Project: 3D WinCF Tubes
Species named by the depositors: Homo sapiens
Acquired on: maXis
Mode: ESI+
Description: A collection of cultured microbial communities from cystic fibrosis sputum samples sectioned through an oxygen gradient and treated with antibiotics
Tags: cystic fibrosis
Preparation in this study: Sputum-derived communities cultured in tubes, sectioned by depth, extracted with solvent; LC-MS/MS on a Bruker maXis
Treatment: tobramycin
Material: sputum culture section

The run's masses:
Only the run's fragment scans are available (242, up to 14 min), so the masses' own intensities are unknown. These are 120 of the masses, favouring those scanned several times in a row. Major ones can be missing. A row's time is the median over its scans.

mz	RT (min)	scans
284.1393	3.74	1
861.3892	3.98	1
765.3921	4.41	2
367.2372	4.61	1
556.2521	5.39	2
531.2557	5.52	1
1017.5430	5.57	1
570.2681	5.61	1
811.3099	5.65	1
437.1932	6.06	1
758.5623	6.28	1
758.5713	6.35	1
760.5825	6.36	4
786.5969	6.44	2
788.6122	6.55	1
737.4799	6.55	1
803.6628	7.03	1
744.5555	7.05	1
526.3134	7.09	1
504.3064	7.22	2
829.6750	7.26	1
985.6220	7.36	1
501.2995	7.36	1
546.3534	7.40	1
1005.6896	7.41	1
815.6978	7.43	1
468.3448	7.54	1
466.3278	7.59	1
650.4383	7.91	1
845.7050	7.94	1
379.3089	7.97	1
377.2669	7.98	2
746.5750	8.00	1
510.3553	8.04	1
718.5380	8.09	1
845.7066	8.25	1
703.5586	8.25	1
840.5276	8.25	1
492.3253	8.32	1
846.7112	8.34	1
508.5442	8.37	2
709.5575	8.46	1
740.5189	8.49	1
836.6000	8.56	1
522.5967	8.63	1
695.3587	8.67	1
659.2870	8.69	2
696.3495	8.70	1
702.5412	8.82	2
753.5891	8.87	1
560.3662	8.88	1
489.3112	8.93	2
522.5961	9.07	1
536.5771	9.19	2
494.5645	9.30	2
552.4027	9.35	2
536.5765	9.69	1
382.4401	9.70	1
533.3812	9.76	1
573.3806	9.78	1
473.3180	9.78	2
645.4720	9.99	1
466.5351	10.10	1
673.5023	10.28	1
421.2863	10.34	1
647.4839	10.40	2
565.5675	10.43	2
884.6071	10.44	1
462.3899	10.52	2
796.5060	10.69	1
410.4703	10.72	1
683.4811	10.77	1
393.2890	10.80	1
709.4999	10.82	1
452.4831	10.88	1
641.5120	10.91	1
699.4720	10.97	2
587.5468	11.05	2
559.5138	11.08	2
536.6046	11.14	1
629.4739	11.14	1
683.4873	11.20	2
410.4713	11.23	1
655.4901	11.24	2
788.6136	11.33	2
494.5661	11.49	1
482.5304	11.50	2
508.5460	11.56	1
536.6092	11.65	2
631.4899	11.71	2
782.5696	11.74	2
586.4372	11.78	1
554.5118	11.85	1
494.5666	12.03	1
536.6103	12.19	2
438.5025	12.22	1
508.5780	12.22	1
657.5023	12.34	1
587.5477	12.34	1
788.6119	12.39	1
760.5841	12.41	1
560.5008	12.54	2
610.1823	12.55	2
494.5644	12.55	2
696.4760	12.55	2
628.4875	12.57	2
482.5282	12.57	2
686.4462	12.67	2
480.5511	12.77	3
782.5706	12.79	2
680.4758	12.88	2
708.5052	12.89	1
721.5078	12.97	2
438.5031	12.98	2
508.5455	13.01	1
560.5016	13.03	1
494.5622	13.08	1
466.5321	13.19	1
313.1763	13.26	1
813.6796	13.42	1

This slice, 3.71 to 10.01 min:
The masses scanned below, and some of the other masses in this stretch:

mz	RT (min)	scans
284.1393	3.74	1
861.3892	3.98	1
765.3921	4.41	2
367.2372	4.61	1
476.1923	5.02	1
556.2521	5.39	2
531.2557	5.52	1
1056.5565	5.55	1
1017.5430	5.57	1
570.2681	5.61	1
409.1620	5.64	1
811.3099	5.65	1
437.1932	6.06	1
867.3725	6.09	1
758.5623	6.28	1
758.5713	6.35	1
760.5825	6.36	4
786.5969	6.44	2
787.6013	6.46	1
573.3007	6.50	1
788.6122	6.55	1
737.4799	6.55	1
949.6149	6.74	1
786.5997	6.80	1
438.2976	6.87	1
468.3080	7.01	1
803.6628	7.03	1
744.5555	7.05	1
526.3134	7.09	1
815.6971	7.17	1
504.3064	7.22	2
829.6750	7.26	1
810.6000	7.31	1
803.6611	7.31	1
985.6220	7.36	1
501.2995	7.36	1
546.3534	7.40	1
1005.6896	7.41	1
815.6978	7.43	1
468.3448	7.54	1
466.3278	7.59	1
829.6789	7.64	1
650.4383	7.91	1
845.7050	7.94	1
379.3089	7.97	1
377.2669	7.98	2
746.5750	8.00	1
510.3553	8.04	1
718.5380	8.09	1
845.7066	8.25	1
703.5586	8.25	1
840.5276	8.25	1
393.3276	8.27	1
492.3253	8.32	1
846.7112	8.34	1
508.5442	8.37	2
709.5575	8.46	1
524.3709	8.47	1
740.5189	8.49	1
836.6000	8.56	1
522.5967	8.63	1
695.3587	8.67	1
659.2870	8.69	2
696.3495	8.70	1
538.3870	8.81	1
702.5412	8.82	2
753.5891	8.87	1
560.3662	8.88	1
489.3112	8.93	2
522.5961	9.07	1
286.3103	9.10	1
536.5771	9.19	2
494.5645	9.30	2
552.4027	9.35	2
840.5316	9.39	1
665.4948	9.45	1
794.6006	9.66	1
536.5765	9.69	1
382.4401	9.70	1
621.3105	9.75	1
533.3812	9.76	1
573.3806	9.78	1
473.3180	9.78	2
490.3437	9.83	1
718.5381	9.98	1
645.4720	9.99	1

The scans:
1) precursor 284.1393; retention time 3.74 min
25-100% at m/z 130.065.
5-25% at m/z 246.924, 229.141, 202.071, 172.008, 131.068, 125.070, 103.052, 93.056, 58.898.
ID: [M+H]+ of C16H17N3O2; a weak lead is cyclo(L-Trp-L-Pro), O=C1NC(Cc2c[nH]c3ccccc23)C(=O)N2CCCC12 or something close to it.

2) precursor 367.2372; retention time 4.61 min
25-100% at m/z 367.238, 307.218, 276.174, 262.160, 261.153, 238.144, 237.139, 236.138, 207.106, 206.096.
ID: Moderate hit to Fumigaclavine C, C=CC(C)(C)c1[nH]c2cccc3c2c1CC1C3C(OC(C)=O)C(C)CN1C; C23H30N2O2 as [M+H]+. The formula is firmer than the structure.
Peak formulas, by exact mass: 206.096 = C15H12N+ | 237.139 = C16H17N2+ | 262.160 = C19H20N+ | 276.174 = C20H22N+ | 307.218 = C21H27N2+ | 367.238 = C23H31N2O2+ (precursor)

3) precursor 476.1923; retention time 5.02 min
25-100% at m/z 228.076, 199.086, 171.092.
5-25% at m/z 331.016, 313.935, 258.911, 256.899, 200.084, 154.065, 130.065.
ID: Tentative composition C25H26N5O5+. (p = 0.57).
Chance of each structure for C25H25N5O5 [M+H]+: Fumiquinazoline E, COC1(C)N=C(O)C(CC2(O)c3ccccc3N3C(=O)C(C)NC32)n2c1nc1ccccc1c2=O: 0.20 | other: 0.80
Peak formulas, by exact mass: 130.065 = C9H8N+ | 154.065 = C11H8N+ | 171.092 = C11H11N2+ | 199.086 = C12H11N2O+ | 228.076 = C12H10N3O2+

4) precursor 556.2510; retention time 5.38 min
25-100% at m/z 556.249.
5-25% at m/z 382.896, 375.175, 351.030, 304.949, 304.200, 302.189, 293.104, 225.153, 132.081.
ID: Tentative composition C29H35N5NaO5+. This ion alone may not settle the call.

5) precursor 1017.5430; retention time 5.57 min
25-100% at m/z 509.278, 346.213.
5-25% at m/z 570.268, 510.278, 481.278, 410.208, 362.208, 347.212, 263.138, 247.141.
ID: No annotation.

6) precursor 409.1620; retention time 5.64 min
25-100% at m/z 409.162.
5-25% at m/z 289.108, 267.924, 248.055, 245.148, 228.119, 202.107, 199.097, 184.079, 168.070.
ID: Tentative composition C22H26NaO6+. This scan alone may not settle the call.

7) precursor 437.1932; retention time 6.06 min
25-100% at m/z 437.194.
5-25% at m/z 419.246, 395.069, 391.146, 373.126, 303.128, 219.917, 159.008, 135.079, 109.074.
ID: Tentative composition C24H30NaO6+. This scan alone may not settle the call.

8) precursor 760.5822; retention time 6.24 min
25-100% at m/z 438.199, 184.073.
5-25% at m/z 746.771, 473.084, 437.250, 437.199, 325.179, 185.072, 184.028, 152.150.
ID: [M+H]+ of PC 34:1, C42H82NO8P (rule-based lipid annotation).

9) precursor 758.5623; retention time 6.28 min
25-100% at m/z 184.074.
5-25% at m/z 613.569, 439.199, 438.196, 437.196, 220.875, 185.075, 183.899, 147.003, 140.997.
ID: Likely the lipid PC 34:2 (C42H80NO8P, [M+H]+). This scan alone may not settle the call. (p = 0.89).
Peak formulas, by exact mass: 147.003 = CH8O6P+ | 613.569 = C38H78O3P+

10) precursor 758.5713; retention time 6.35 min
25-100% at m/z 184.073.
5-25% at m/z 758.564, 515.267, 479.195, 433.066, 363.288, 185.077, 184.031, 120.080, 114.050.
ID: phosphatidylcholine; PC 34:2; C42H80NO8P; [M+H]+. Only the total of carbons and double bonds is known.
Peak formulas, by exact mass: 120.080 = C8H10N+ | 363.288 = C23H39O3+ | 758.564 = C42H81NO8P+ (precursor)

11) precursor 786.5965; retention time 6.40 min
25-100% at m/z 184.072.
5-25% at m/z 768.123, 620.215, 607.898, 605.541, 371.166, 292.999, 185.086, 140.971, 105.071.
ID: Fragments are those of a phosphatidylcholine. Mass fits PC 36:2, C44H84NO8P, as [M+H]+.

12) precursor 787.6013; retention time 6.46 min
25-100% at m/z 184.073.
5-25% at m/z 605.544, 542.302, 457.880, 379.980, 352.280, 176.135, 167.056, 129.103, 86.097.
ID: Tentative composition C43H84N2O8P+.
Peak formulas, by exact mass: 86.097 = C5H12N+ | 129.103 = C6H13N2O+ | 352.280 = C21H38NO3+

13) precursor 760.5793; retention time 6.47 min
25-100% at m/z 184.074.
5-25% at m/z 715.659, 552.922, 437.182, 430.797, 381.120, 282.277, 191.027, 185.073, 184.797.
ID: C42H83NO8P+; most likely C42H82NO8P as [M+H]+. No structure assigned. (p = 0.74).
Peak formulas, by exact mass: 282.277 = C18H36NO+

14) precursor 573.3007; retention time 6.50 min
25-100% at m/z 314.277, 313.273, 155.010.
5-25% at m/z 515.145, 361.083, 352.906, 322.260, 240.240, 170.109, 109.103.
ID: Likely the lipid LPI 16:0 (C25H49O12P, [M+H]+). This scan alone may not settle the call. (p = 0.70).
Peak formulas, by exact mass: 155.010 = C3H8O5P+ | 313.273 = C19H37O3+

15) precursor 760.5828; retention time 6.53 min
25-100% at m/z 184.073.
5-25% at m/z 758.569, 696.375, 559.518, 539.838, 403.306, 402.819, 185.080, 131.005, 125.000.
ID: [M+H]+ of PC 34:1, C42H82NO8P (rule-based lipid annotation).
Peak formulas, by exact mass: 125.000 = C2H6O4P+ | 185.080 = C9H13O4+

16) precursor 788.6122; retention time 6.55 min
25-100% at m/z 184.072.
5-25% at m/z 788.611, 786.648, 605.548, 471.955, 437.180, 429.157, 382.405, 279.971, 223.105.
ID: Fragments are those of a phosphatidylcholine. Mass fits PC 36:1, C44H86NO8P, as [M+H]+.
Peak formulas, by exact mass: 382.405 = C25H52NO+ | 605.548 = C39H73O4+ | 788.611 = C44H87NO8P+ (precursor)

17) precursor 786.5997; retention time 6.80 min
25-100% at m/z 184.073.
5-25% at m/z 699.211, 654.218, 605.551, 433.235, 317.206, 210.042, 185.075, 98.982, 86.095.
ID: The ion is C44H85NO8P+. (p = 0.97).
Peak formulas, by exact mass: 86.095 = C5H12N+ | 433.235 = C21H38O7P+ | 605.551 = C39H73O4+

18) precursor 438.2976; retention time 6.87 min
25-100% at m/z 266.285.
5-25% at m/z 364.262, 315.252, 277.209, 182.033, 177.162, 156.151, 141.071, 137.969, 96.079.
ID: Tentatively the lipid LPE O-16:1 (C21H44NO6P, [M+H]+). This scan alone may not settle the call. (p = 0.61).
Peak formulas, by exact mass: 177.162 = C13H21+ | 266.285 = C18H36N+ | 364.262 = C18H39NO4P+

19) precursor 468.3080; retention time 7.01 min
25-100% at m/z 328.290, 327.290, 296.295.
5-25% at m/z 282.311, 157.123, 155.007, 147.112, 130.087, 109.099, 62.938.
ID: lysophosphatidylethanolamine; LPE 17:0; C22H46NO7P; [M+H]+.
Peak formulas, by exact mass: 157.123 = C9H17O2+ | 296.295 = C19H38NO+ | 327.290 = C20H39O3+

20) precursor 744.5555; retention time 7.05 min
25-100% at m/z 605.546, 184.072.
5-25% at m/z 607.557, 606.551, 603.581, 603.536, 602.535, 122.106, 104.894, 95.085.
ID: Tentative composition C41H79NO8P+. (p = 0.74).
Peak formulas, by exact mass: 95.085 = C7H11+ | 603.536 = C39H71O4+ | 605.546 = C39H73O4+

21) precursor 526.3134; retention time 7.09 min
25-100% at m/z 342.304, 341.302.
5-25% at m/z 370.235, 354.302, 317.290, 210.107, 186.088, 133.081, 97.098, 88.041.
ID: Tentatively the lipid LPS 18:0 (C24H48NO9P, [M+H]+). (p = 0.57).
Peak formulas, by exact mass: 186.088 = C5H17NO4P+ | 341.302 = C21H41O3+ | 354.302 = C21H40NO3+ | 370.235 = C16H37NO6P+

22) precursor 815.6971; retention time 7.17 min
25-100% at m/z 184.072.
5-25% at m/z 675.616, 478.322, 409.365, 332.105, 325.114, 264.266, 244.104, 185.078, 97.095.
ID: Fragments are those of a sphingomyelin. Mass fits SM 42:1;O2, C47H95N2O6P, as [M+H]+. Only the total of carbons and double bonds is known.
Peak formulas, by exact mass: 264.266 = C18H34N+ | 409.365 = C26H49O3+

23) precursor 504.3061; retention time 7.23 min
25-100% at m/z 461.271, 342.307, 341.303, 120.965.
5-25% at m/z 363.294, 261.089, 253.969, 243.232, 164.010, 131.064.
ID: Tentatively the lipid LPE 18:0 (C23H48NO7P, [M+Na]+).

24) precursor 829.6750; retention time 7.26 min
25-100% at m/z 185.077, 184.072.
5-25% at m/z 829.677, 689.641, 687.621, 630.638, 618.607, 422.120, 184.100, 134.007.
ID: Tentative composition C47H94N2O7P+.

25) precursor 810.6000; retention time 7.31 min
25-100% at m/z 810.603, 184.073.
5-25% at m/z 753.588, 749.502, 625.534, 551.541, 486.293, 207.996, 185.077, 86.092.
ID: C46H85NO8P+; most likely C46H84NO8P as [M+H]+. No structure assigned. (p = 0.78). Likely class: Glycerophospholipids.
Peak formulas, by exact mass: 486.293 = C25H45NO6P+ | 810.603 = C46H85NO8P+ (precursor)

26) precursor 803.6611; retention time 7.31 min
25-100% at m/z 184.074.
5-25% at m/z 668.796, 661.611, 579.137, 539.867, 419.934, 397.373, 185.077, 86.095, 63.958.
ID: Tentative composition C45H92N2O7P+.

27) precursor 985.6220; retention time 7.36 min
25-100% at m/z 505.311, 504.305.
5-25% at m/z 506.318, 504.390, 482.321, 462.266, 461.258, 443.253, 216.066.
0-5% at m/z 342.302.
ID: Tentative composition C46H96N2NaO14P2+. (p = 0.78)

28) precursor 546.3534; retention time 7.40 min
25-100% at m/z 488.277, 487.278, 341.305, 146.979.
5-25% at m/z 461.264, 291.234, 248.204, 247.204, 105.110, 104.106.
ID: Tentative composition C26H54NNaO7P+. (p = 0.66). Likely class: Glycerophospholipids.
Peak formulas, by exact mass: 104.106 = C5H14NO+ | 341.305 = C21H41O3+ | 461.264 = C21H43NaO7P+ | 487.278 = C23H45NaO7P+ | 488.277 = C22H44NNaO7P+

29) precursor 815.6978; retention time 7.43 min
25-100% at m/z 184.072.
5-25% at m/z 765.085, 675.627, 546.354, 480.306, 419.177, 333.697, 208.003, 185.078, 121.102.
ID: sphingomyelin; SM 42:1;O2; C47H95N2O6P; [M+H]+. Only the total of carbons and double bonds is known.
Peak formulas, by exact mass: 121.102 = C9H13+

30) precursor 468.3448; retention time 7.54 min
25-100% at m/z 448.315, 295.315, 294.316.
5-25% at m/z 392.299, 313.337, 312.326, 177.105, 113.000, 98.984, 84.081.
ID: The ion is C23H51NO6P+. This scan alone may not settle the call.

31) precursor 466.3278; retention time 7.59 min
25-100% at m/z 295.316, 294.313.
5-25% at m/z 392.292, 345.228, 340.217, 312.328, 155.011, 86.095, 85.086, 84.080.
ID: Tentatively the lipid LPE O-18:1 (C23H48NO6P, [M+H]+). (p = 0.57).
Peak formulas, by exact mass: 84.080 = C5H10N+ | 86.095 = C5H12N+ | 294.313 = C20H40N+ | 312.328 = C20H42NO+ | 392.292 = C20H43NO4P+

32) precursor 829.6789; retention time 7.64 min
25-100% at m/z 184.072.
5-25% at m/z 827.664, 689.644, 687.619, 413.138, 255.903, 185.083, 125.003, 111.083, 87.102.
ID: Tentatively the lipid SM 42:2;O3 (C47H93N2O7P, [M+H]+). (p = 0.65)

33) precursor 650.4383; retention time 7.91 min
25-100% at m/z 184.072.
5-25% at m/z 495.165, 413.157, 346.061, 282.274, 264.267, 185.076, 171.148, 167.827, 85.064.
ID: Likely the lipid PC 25:1;O (C33H64NO9P, [M+H]+). (p = 0.74).
Peak formulas, by exact mass: 85.064 = C5H9O+ | 264.267 = C18H34N+

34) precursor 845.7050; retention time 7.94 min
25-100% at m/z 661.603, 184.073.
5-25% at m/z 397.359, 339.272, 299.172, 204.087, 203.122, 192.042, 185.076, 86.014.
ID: Tentatively the lipid PC O-40:2 (C48H94NO7P, [M+NH4]+). This scan alone may not settle the call. (p = 0.64).
Peak formulas, by exact mass: 192.042 = C6H11NO4P+

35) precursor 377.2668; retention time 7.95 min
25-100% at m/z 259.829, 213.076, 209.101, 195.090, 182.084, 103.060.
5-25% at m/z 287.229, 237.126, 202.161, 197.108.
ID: No confident match or formula.

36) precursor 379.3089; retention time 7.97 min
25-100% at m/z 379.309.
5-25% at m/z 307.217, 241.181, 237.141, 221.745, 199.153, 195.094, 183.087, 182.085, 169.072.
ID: Tentative composition C24H40N2Na+. This scan alone may not settle the call.

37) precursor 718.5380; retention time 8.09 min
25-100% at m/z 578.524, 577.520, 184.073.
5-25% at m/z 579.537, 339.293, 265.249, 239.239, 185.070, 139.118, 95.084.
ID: The ion is C39H77NO8P+. (p = 1.00). Likely class: Glycerophospholipids.
Peak formulas, by exact mass: 577.520 = C37H69O4+ | 578.524 = C33H73NO4P+ | 579.537 = C37H71O4+

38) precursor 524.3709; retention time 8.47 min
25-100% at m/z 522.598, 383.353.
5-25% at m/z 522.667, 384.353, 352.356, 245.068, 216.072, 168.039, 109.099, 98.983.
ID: Lipid: LPE 21:0 (C26H54NO7P, [M+H]+).
Peak formulas, by exact mass: 98.983 = H4O4P+ | 352.356 = C23H46NO+ | 383.353 = C24H47O3+

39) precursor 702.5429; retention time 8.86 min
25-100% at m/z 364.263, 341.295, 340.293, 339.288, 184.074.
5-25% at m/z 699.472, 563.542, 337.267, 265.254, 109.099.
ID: Tentative composition C39H77NO7P+. (p = 0.74). Likely class: Glycerophospholipids.
Peak formulas, by exact mass: 265.254 = C18H33O+ | 339.288 = C21H39O3+ | 364.263 = C25H34NO+ | 563.542 = C37H71O3+

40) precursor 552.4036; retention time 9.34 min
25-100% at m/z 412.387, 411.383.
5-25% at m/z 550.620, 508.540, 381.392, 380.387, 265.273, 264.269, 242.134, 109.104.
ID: Level 3: LPE 23:0 | C28H58NO7P | [M+H]+. Branching and the place of the chain on the backbone are not determined.
Peak formulas, by exact mass: 264.269 = C18H34N+ | 380.387 = C25H50NO+ | 411.383 = C26H51O3+

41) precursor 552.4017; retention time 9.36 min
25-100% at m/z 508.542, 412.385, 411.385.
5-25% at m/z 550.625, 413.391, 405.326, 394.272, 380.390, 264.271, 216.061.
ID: Level 3: LPE 23:0 | C28H58NO7P | [M+H]+.
Peak formulas, by exact mass: 216.061 = C5H15NO6P+ | 380.390 = C25H50NO+ | 394.272 = C19H41NO5P+ | 411.385 = C26H51O3+

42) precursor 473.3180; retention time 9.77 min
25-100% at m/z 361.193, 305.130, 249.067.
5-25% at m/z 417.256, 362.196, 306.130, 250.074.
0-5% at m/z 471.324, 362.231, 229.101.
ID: C29H46O3P+; most likely C29H45O3P as [M+H]+. No structure assigned. (p = 0.91). Likely class: Benzene and substituted derivatives.
Chance of each structure for C29H45O3P [M+H]+: CC(C)(C)c1ccc(OP(C)(=O)Oc2ccc(C(C)(C)C)cc2C(C)(C)C)c(C(C)(C)C)c1: 0.25 | bis(2,4-ditert-butylphenyl) methyl phosphite, COP(Oc1ccc(C(C)(C)C)cc1C(C)(C)C)Oc1ccc(C(C)(C)C)cc1C(C)(C)C: 0.14 | Cc1cc(C(C)(C)C)c(OP(O)Oc2ccc(C(C)(C)C)cc2C(C)(C)C)c(C(C)(C)C)c1: 0.11 | other: 0.50
Peak formulas, by exact mass: 229.101 = C18H13+ | 305.130 = C17H22O3P+ | 361.193 = C21H30O3P+ | 417.256 = C25H38O3P+

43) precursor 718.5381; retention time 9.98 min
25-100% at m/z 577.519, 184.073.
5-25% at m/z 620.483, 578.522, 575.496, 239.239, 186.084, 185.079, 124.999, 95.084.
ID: The ion is C39H77NO8P+. (p = 0.98). Likely class: Glycerophospholipids.
Peak formulas, by exact mass: 124.999 = C2H6O4P+ | 577.519 = C37H69O4+

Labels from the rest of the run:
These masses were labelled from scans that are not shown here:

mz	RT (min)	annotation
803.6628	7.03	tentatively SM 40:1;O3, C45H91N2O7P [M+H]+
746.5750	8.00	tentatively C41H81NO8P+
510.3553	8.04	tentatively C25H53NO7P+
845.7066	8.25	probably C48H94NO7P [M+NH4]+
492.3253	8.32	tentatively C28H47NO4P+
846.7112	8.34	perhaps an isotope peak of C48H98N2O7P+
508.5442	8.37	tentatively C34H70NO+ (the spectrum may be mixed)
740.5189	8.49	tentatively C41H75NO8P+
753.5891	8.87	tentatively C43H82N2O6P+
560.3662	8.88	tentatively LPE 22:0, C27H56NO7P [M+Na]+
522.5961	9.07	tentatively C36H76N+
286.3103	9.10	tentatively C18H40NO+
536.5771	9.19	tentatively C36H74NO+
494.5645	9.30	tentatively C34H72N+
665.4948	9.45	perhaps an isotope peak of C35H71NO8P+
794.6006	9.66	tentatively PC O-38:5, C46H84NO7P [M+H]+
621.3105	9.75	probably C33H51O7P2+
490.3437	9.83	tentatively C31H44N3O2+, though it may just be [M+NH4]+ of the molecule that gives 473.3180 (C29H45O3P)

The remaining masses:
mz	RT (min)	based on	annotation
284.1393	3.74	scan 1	tentatively cyclo(L-Trp-L-Pro) or an isomer, C16H17N3O2 [M+H]+
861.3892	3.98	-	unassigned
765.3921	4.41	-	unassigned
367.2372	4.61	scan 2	tentatively Fumigaclavine C or an isomer, C23H30N2O2 [M+H]+
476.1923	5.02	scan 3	tentatively C25H26N5O5+
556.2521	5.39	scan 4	tentatively C29H35N5NaO5+
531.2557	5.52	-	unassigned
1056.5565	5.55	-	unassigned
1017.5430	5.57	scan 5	unassigned
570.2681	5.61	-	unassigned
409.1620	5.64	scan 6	tentatively C22H26NaO6+
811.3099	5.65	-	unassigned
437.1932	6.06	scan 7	tentatively C24H30NaO6+
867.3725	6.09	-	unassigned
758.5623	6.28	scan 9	likely PC 34:2, C42H80NO8P [M+H]+
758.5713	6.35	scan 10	PC 34:2, C42H80NO8P [M+H]+
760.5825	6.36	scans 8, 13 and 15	PC 34:1, C42H82NO8P [M+H]+
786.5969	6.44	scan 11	PC 36:2, C44H84NO8P [M+H]+
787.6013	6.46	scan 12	tentatively C43H84N2O8P+
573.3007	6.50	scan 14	likely LPI 16:0, C25H49O12P [M+H]+
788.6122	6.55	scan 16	PC 36:1, C44H86NO8P [M+H]+
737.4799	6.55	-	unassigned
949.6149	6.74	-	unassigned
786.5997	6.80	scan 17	C44H85NO8P+
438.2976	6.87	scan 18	tentatively LPE O-16:1, C21H44NO6P [M+H]+
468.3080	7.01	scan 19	LPE 17:0, C22H46NO7P [M+H]+
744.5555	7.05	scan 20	tentatively C41H79NO8P+
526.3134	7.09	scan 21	tentatively LPS 18:0, C24H48NO9P [M+H]+
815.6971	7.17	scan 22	SM 42:1;O2, C47H95N2O6P [M+H]+
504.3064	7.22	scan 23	tentatively LPE 18:0, C23H48NO7P [M+Na]+
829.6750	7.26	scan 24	tentatively C47H94N2O7P+
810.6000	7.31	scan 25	probably C46H84NO8P [M+H]+
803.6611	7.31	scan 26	tentatively C45H92N2O7P+
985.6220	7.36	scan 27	tentatively C46H96N2NaO14P2+
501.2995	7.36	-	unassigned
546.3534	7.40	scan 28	tentatively C26H54NNaO7P+
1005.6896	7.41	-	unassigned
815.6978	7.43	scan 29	SM 42:1;O2, C47H95N2O6P [M+H]+
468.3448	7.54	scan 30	probably C23H51NO6P+
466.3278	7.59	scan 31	tentatively LPE O-18:1, C23H48NO6P [M+H]+
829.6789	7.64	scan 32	tentatively SM 42:2;O3, C47H93N2O7P [M+H]+
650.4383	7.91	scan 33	likely PC 25:1;O, C33H64NO9P [M+H]+
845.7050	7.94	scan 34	tentatively PC O-40:2, C48H94NO7P [M+NH4]+
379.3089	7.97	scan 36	tentatively C24H40N2Na+
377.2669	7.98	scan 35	unassigned
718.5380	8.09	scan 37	C39H77NO8P+
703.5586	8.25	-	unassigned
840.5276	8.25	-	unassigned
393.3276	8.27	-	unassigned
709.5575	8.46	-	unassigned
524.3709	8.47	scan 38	LPE 21:0, C26H54NO7P [M+H]+
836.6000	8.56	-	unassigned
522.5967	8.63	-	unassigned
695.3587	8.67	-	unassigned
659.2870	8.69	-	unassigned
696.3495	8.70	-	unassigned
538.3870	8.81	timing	probably [M+H]+ of the molecule that gives 560.3662 (tentatively LPE 22:0)
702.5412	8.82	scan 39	tentatively C39H77NO7P+
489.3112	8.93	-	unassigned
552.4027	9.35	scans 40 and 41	LPE 23:0, C28H58NO7P [M+H]+
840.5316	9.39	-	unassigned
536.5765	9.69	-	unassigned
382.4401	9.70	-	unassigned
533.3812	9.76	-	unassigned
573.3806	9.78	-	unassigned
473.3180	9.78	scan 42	probably C29H45O3P [M+H]+
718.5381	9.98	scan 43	C39H77NO8P+
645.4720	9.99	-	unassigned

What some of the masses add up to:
- At 8.88 min, 2 masses probably come from one molecule, tentatively LPE 22:0 (C27H56NO7P): 560.3662 [M+Na]+ and 538.3870 [M+H]+.